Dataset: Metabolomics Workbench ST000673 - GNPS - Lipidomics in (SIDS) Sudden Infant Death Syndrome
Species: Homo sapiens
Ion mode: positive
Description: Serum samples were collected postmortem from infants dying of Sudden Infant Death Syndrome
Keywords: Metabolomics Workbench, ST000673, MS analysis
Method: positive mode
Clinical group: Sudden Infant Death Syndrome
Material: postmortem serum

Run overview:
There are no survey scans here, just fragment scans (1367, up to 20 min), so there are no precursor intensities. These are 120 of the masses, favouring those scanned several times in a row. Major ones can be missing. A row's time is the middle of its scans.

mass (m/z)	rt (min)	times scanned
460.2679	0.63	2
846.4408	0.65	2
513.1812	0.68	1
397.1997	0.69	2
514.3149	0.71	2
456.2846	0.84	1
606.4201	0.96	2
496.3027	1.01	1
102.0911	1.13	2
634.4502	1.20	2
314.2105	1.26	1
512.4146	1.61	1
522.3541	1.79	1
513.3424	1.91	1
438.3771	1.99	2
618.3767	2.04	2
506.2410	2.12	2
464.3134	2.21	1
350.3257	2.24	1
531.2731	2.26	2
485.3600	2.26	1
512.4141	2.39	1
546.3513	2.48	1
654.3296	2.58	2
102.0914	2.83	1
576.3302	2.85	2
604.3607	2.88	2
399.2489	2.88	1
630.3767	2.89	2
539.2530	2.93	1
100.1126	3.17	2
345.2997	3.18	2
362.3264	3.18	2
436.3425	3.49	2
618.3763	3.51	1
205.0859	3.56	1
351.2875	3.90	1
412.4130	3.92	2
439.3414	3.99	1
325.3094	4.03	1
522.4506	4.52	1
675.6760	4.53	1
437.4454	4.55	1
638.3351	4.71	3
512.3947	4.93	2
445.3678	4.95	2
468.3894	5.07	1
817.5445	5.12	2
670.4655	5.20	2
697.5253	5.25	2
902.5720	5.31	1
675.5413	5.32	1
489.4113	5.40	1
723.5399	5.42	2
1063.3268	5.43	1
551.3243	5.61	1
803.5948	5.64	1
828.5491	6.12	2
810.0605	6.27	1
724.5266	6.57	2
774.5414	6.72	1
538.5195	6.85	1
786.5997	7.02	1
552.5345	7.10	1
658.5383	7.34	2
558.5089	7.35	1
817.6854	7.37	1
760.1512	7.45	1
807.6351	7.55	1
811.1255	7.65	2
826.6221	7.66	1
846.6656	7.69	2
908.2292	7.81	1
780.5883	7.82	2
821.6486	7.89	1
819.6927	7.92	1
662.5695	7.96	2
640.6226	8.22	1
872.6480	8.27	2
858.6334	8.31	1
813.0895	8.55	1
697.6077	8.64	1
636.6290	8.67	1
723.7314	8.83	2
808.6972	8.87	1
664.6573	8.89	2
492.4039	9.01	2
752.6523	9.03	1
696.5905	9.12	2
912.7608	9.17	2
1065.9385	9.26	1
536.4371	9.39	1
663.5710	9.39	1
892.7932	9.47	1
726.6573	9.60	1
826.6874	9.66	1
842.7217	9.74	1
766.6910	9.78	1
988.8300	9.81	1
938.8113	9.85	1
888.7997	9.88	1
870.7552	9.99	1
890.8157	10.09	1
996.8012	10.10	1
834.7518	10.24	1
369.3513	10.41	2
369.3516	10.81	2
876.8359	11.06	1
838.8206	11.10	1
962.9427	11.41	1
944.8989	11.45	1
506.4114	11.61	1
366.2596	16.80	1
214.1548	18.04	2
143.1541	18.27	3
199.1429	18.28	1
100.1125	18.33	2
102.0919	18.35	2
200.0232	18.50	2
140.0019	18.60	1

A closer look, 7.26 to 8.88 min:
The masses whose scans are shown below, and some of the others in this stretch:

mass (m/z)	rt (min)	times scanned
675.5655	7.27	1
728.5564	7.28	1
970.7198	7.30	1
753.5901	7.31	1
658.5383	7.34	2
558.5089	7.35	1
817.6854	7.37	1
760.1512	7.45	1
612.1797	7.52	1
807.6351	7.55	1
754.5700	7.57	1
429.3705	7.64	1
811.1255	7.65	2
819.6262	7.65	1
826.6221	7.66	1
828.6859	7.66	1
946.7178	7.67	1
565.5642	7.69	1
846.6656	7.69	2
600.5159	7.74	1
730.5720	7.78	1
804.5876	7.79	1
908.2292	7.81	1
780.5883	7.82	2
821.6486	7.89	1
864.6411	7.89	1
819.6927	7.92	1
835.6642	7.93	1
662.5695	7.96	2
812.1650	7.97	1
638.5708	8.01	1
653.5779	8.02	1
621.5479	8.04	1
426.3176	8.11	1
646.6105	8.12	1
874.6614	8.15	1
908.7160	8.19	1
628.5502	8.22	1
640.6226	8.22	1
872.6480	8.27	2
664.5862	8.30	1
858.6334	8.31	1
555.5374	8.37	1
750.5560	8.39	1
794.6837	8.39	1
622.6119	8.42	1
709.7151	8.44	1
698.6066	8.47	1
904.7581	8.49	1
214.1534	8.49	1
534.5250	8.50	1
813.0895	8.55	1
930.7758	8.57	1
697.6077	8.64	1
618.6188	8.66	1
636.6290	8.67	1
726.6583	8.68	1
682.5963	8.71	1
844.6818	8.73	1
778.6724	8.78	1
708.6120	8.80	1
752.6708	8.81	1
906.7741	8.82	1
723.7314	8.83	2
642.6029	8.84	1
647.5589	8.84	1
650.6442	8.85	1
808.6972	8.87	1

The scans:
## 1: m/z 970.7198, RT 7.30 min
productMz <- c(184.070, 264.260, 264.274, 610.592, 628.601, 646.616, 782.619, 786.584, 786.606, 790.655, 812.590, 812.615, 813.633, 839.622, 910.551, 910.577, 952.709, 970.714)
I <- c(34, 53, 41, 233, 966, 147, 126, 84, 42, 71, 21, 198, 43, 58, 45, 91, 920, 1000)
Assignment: A weak lead: Hex2Cer 42:3;O2, C54H99NO13, [M+H]+. Estimated probability 0.56.
Peak assignments: 970.714 = C54H100NO13+ (precursor); 952.709 = C54H98NO12+ (H2O lost); 839.622 = C48H87O11+ (C6H13NO2 lost); 790.655 = C48H88NO7+ (C6H12O6 lost); 786.606 = C44H84NO10+ (C10H16O3 lost); 782.619 = C45H84NO9+ (C9H16O4 lost); 646.616 = C42H80NO3+; 628.601 = C42H78NO2+; 610.592 = C42H76NO+

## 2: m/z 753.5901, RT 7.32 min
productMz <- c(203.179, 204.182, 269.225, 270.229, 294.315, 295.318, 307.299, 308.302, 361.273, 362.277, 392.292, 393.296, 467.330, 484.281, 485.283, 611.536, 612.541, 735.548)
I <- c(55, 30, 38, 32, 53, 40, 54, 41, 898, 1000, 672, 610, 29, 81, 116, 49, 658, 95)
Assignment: Ranked ion formulas (unconfirmed): C43H82N2O6P+, score 0.34. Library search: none.

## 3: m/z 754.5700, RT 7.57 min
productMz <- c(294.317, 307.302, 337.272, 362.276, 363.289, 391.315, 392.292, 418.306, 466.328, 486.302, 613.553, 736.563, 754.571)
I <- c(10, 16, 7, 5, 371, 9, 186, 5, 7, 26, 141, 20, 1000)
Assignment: A weak lead: PE O-38:4, C43H80NO7P, [M+H]+. Estimated probability 0.60.
Peak assignments: 754.571 = C43H81NO7P+ (precursor); 736.563 = C43H79NO6P+ (H2O lost); 613.553 = C41H73O3+ (C2H8NO4P lost); 392.292 = C20H43NO4P+; 363.289 = C23H39O3+

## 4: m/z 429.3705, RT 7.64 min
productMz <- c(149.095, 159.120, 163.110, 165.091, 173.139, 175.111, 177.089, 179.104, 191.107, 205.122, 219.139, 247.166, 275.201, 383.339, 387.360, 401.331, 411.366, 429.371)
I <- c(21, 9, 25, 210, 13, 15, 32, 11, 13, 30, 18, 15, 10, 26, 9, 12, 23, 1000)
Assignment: Composition C29H49O2+; not identified further. This scan alone may not settle the call. Estimated probability 0.92.
Peak assignments: 429.371 = C29H49O2+ (precursor); 387.360 = C27H47O+ (C2H2O lost); 275.201 = C18H27O2+ (C11H22 lost); 219.139 = C14H19O2+; 205.122 = C13H17O2+; 191.107 = C12H15O2+; 175.111 = C12H15O+; 165.091 = C10H13O2+; 149.095 = C10H13O+
Structure candidates, most likely first: Cc1c(C)c2c(c(C)c1O)C=CC(C)(CCCC(C)CCCC(C)CCCC(C)C)O2 as [M+H]+ (0.10); Tocopherylquinone, CC1=C(C)C(=O)C(CCC(C)(O)CCCC(C)CCCC(C)CCCC(C)C)=C(C)C1=O as [M+H-H2O]+ (0.07); Cc1c(C)c2c(c(C)c1O)CCC(C)(CCCC(C)CCCC(C)CCCC(C)(C)O)O2 as [M+H-H2O]+ (0.03); 13-hydroxy-alpha-tocopherol, Cc1c(C)c2c(c(C)c1O)CCC(C)(CCCC(C)CCCC(C)CCCC(C)CO)O2 as [M+H-H2O]+ (0.03); something else (0.77)

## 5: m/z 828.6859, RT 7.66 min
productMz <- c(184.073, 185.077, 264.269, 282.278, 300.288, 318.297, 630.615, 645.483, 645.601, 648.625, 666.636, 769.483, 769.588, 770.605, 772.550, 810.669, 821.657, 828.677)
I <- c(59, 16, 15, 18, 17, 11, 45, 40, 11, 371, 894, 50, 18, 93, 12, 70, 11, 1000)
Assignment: Neutral losses: C6H10O5 to 666.636, C6H12O6 to 648.625. No formula scored well. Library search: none.

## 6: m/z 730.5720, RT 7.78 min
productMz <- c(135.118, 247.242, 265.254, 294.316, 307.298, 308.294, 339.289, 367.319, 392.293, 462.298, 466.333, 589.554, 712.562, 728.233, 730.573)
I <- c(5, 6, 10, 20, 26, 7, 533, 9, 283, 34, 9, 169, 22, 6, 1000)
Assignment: A weak lead: PE O-36:2, C41H80NO7P, [M+H]+. Estimated probability 0.55.
Peak assignments: 730.573 = C41H81NO7P+ (precursor); 712.562 = C41H79NO6P+ (H2O lost); 589.554 = C39H73O3+ (C2H8NO4P lost); 462.298 = C23H45NO6P+; 339.289 = C21H39O3+; 307.298 = C21H39O+

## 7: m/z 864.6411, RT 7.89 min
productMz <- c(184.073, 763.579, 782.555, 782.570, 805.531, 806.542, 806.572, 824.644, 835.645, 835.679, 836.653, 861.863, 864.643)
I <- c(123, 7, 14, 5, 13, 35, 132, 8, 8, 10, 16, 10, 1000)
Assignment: Tentative composition C50H91NO8P+. Estimated probability 0.62.
Peak assignments: 864.643 = C50H91NO8P+ (precursor); 836.653 = C49H91NO7P+ (CO lost); 806.572 = C46H81NO8P+ (C4H10 lost); 763.579 = C49H80O4P+; 184.073 = C5H15NO4P+

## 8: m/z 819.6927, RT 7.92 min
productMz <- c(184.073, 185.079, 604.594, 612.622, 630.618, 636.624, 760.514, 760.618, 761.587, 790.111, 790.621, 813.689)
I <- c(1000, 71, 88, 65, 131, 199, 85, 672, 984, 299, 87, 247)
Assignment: Tentative composition C46H96N2O7P+. Estimated probability 0.54.
Peak assignments: 760.618 = C43H87NO7P+ (C3H9N lost); 184.073 = C5H15NO4P+

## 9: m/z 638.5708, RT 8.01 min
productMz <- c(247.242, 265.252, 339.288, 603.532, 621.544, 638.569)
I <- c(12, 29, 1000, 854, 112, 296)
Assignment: Lipid: DG 18:1_18:1 (C39H72O5, [M+NH4]+).
Peak assignments: 638.569 = C39H76NO5+ (precursor); 621.544 = C39H73O5+ (NH3 lost); 603.532 = C39H71O4+ (H2O + NH3 lost); 339.288 = C21H39O3+

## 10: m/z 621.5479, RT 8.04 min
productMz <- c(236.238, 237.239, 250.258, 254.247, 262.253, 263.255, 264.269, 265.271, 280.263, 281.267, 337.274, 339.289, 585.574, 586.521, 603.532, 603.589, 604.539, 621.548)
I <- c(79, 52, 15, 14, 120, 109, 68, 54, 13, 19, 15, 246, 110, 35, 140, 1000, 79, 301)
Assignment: Elutes with scan 9, and the two masses fit one molecule, C39H72O5, as [M+NH4]+ there and [M+H]+ here. The ion is then C39H73O5+.

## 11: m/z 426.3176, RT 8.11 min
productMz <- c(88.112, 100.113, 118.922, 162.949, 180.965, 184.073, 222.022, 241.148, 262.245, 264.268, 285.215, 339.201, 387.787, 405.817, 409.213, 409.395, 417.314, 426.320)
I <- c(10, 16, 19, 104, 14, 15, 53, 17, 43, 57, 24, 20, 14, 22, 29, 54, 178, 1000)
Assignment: By mass alone: 100.113 C6H14N+, 88.112 C5H14N+. No formula scored well. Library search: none.

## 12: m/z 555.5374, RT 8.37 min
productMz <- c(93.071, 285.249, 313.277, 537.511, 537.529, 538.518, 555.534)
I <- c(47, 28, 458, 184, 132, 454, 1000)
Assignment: Neutral losses: H2O to 537.529. By mass alone: 93.071 C7H9+. No formula scored well. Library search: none.

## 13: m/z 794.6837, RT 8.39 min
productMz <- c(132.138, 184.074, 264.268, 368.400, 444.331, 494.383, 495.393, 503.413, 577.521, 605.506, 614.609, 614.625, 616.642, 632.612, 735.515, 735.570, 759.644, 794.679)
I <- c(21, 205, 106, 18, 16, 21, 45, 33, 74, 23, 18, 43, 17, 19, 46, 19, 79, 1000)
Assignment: Neutral losses: H2O + NH3 to 759.644. By mass alone: 132.138 C7H18NO+. No formula scored well. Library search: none.

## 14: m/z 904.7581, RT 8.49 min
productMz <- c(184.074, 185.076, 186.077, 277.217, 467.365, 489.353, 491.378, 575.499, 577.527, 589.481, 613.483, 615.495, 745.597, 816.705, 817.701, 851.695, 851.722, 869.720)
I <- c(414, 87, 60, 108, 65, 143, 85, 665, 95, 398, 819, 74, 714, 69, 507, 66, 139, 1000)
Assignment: Neutral losses: H2O + NH3 to 869.720. No formula scored well. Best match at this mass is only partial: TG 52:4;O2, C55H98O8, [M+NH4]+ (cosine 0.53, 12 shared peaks).

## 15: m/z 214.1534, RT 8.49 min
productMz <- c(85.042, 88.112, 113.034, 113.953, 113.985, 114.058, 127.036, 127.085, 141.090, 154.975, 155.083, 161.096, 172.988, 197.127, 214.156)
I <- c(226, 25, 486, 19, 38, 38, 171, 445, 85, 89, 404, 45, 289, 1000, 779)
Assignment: Neutral losses: NH3 to 197.127. By mass alone: 113.034 C4H5N2O2+. No formula scored well. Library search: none.

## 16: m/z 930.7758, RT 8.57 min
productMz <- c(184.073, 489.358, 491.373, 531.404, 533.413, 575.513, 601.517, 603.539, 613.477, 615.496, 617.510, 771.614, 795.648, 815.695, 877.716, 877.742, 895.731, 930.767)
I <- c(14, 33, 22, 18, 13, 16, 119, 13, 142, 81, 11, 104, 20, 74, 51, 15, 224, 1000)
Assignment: No formula scored well. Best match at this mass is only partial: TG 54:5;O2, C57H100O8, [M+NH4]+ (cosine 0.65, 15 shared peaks). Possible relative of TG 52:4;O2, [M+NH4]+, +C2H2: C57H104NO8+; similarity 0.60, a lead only.

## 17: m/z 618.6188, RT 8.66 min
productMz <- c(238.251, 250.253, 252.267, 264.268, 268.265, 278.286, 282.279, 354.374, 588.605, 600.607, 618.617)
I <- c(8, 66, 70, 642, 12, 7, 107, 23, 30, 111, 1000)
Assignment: Composition C41H80NO2+; not identified further. Estimated probability 1.00. Class: Sphingolipids.
Peak assignments: 618.617 = C41H80NO2+ (precursor); 600.607 = C41H78NO+ (H2O lost); 588.605 = C40H78NO+ (CH2O lost); 282.279 = C18H36NO+; 264.268 = C18H34N+; 252.267 = C17H34N+; 250.253 = C17H32N+

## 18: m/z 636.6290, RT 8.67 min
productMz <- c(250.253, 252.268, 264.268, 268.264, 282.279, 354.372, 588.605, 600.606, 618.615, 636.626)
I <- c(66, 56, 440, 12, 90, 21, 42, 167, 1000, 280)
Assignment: Level 3: Cer 18:1;O2/23:0 | C41H81NO3 | [M+H]+.
Peak assignments: 636.626 = C41H82NO3+ (precursor); 618.615 = C41H80NO2+ (H2O lost); 600.606 = C41H78NO+ (2 H2O lost); 588.605 = C40H78NO+ (CH4O2 lost); 282.279 = C18H36NO+; 264.268 = C18H34N+; 252.268 = C17H34N+; 250.253 = C17H32N+

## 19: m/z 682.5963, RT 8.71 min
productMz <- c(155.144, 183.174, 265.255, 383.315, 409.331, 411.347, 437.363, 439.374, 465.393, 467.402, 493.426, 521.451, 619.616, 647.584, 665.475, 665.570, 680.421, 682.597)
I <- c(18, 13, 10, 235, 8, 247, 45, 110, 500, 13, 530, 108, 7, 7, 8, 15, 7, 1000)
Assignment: Level 3: TG 38:1 | C41H76O6 | [M+NH4]+.
Peak assignments: 682.597 = C41H80NO6+ (precursor); 493.426 = C31H57O4+ (C10H23NO2 lost); 465.393 = C29H53O4+; 437.363 = C27H49O4+; 411.347 = C25H47O4+; 383.315 = C23H43O4+

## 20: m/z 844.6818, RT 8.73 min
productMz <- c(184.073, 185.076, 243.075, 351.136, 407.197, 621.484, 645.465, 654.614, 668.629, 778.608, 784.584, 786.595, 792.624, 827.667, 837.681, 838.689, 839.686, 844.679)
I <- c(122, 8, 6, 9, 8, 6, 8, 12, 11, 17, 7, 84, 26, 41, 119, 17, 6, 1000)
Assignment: phosphatidylcholine; PC 40:1; C48H94NO8P; [M+H]+.
Peak assignments: 844.679 = C48H95NO8P+ (precursor); 792.624 = C47H87NO6P+; 778.608 = C46H85NO6P+; 621.484 = C34H70O7P+; 407.197 = C22H32O5P+; 184.073 = C5H15NO4P+

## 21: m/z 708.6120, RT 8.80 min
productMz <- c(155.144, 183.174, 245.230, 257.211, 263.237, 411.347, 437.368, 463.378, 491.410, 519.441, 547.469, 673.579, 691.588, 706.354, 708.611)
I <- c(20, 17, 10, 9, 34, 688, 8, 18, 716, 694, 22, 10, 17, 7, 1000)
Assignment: Level 3: TG 40:2 | C43H78O6 | [M+NH4]+.
Peak assignments: 708.611 = C43H82NO6+ (precursor); 519.441 = C33H59O4+ (C10H23NO2 lost); 491.410 = C31H55O4+; 411.347 = C25H47O4+; 263.237 = C18H31O+

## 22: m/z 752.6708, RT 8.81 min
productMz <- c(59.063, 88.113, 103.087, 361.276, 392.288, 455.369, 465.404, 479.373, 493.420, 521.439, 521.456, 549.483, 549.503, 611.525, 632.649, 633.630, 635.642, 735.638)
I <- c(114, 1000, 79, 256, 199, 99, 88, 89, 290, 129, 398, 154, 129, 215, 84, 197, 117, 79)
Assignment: Tentative composition C46H90NO6+. This scan alone may not settle the call. Estimated probability 0.82.
Peak assignments: 611.525 = C37H71O6+ (C9H19N lost); 521.456 = C33H61O4+; 361.276 = C23H37O3+

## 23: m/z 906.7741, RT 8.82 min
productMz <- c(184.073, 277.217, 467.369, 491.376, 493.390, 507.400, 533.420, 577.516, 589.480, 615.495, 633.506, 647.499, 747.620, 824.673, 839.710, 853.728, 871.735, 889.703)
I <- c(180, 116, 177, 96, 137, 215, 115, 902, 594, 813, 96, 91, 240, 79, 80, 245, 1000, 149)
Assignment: Tentative composition C55H104NO8+.
Peak assignments: 871.735 = C55H99O7+ (H2O + NH3 lost); 853.728 = C55H97O6+ (2 H2O + NH3 lost); 839.710 = C54H95O6+; 633.506 = C39H69O6+; 589.480 = C37H65O5+; 577.516 = C37H69O4+; 533.420 = C33H57O5+; 493.390 = C30H53O5+; 467.369 = C35H47+; 277.217 = C18H29O2+

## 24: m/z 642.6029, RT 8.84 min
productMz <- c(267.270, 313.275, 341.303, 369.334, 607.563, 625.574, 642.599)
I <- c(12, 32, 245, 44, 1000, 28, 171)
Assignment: The fragments point to diacylglycerol: DG 18:0_18:0, C39H76O5, [M+NH4]+.
Peak assignments: 642.599 = C39H80NO5+ (precursor); 607.563 = C39H75O4+ (H2O + NH3 lost); 341.303 = C21H41O3+

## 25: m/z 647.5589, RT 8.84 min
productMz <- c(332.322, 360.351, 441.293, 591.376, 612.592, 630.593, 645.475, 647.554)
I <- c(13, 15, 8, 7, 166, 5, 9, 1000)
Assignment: Appears at about the same time as scan 24, and together they fit one molecule, C39H76O5, as [M+NH4]+ there and [M+Na]+ here. The ion is then C39H76NaO5+.

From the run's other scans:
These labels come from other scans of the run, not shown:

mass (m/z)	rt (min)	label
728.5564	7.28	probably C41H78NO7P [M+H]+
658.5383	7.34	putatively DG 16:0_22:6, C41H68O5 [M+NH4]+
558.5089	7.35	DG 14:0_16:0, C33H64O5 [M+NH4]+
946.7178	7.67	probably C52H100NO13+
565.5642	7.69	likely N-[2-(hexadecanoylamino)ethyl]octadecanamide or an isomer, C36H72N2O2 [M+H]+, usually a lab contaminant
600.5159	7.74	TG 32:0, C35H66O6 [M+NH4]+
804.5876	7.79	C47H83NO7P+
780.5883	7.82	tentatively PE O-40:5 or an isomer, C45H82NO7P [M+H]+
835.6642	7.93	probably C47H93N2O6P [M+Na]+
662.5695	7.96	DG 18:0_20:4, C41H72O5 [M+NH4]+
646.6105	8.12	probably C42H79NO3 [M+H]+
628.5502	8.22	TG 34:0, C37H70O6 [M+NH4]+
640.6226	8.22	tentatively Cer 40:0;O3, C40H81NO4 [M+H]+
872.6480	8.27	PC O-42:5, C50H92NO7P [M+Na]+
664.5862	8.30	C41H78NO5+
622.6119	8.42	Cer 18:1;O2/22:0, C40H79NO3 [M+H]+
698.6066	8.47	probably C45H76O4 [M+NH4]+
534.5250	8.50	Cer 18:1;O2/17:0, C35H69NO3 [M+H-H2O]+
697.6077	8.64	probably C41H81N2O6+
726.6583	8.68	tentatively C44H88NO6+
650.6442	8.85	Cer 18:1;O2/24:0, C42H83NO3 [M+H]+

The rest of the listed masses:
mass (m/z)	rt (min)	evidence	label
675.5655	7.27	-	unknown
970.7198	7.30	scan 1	tentatively Hex2Cer 42:3;O2, C54H99NO13 [M+H]+
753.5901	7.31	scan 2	unknown
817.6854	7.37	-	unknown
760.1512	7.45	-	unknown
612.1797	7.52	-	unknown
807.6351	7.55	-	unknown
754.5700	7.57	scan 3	tentatively PE O-38:4, C43H80NO7P [M+H]+
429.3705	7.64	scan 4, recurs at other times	probably C29H49O2+ (perhaps background, or a peak's tail)
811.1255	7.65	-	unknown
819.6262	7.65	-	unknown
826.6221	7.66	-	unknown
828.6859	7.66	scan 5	unknown
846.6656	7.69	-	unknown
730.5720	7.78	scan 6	tentatively PE O-36:2, C41H80NO7P [M+H]+
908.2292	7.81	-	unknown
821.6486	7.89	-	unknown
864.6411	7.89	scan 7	tentatively C50H91NO8P+
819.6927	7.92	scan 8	tentatively C46H96N2O7P+
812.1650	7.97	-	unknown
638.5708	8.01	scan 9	DG 18:1_18:1, C39H72O5 [M+NH4]+
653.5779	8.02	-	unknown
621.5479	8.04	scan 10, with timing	probably [M+H]+ of the molecule that gives 638.5708 (DG 18:1_18:1)
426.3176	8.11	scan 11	unknown
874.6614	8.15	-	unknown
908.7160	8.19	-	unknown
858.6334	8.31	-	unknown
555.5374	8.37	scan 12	unknown
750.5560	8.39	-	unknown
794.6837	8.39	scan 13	unknown
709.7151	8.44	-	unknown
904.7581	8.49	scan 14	unknown
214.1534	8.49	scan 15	unknown
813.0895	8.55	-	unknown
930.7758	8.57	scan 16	unknown
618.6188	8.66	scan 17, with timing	probably [M+H-H2O]+ of the molecule that gives 636.6290 (Cer 18:1;O2/23:0)
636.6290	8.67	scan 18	Cer 18:1;O2/23:0, C41H81NO3 [M+H]+
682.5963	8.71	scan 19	TG 38:1, C41H76O6 [M+NH4]+
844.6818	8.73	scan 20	PC 40:1, C48H94NO8P [M+H]+
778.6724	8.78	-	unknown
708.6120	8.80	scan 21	TG 40:2, C43H78O6 [M+NH4]+
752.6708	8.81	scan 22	tentatively C46H90NO6+
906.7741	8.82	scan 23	tentatively C55H104NO8+
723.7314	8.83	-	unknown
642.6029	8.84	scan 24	DG 18:0_18:0, C39H76O5 [M+NH4]+
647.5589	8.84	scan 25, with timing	probably [M+Na]+ of the molecule that gives 642.6029 (DG 18:0_18:0)
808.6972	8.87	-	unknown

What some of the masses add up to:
- At 8.01 min, 2 masses probably come from one molecule, DG 18:1_18:1 (C39H72O5): 638.5708 [M+NH4]+ and 621.5479 [M+H]+.
- At 8.67 min, 2 masses probably come from one molecule, Cer 18:1;O2/23:0 (C41H81NO3): 636.6290 [M+H]+ and 618.6188 [M+H-H2O]+.
- At 8.84 min, 2 masses probably come from one molecule, DG 18:0_18:0 (C39H76O5): 642.6029 [M+NH4]+ and 647.5589 [M+Na]+.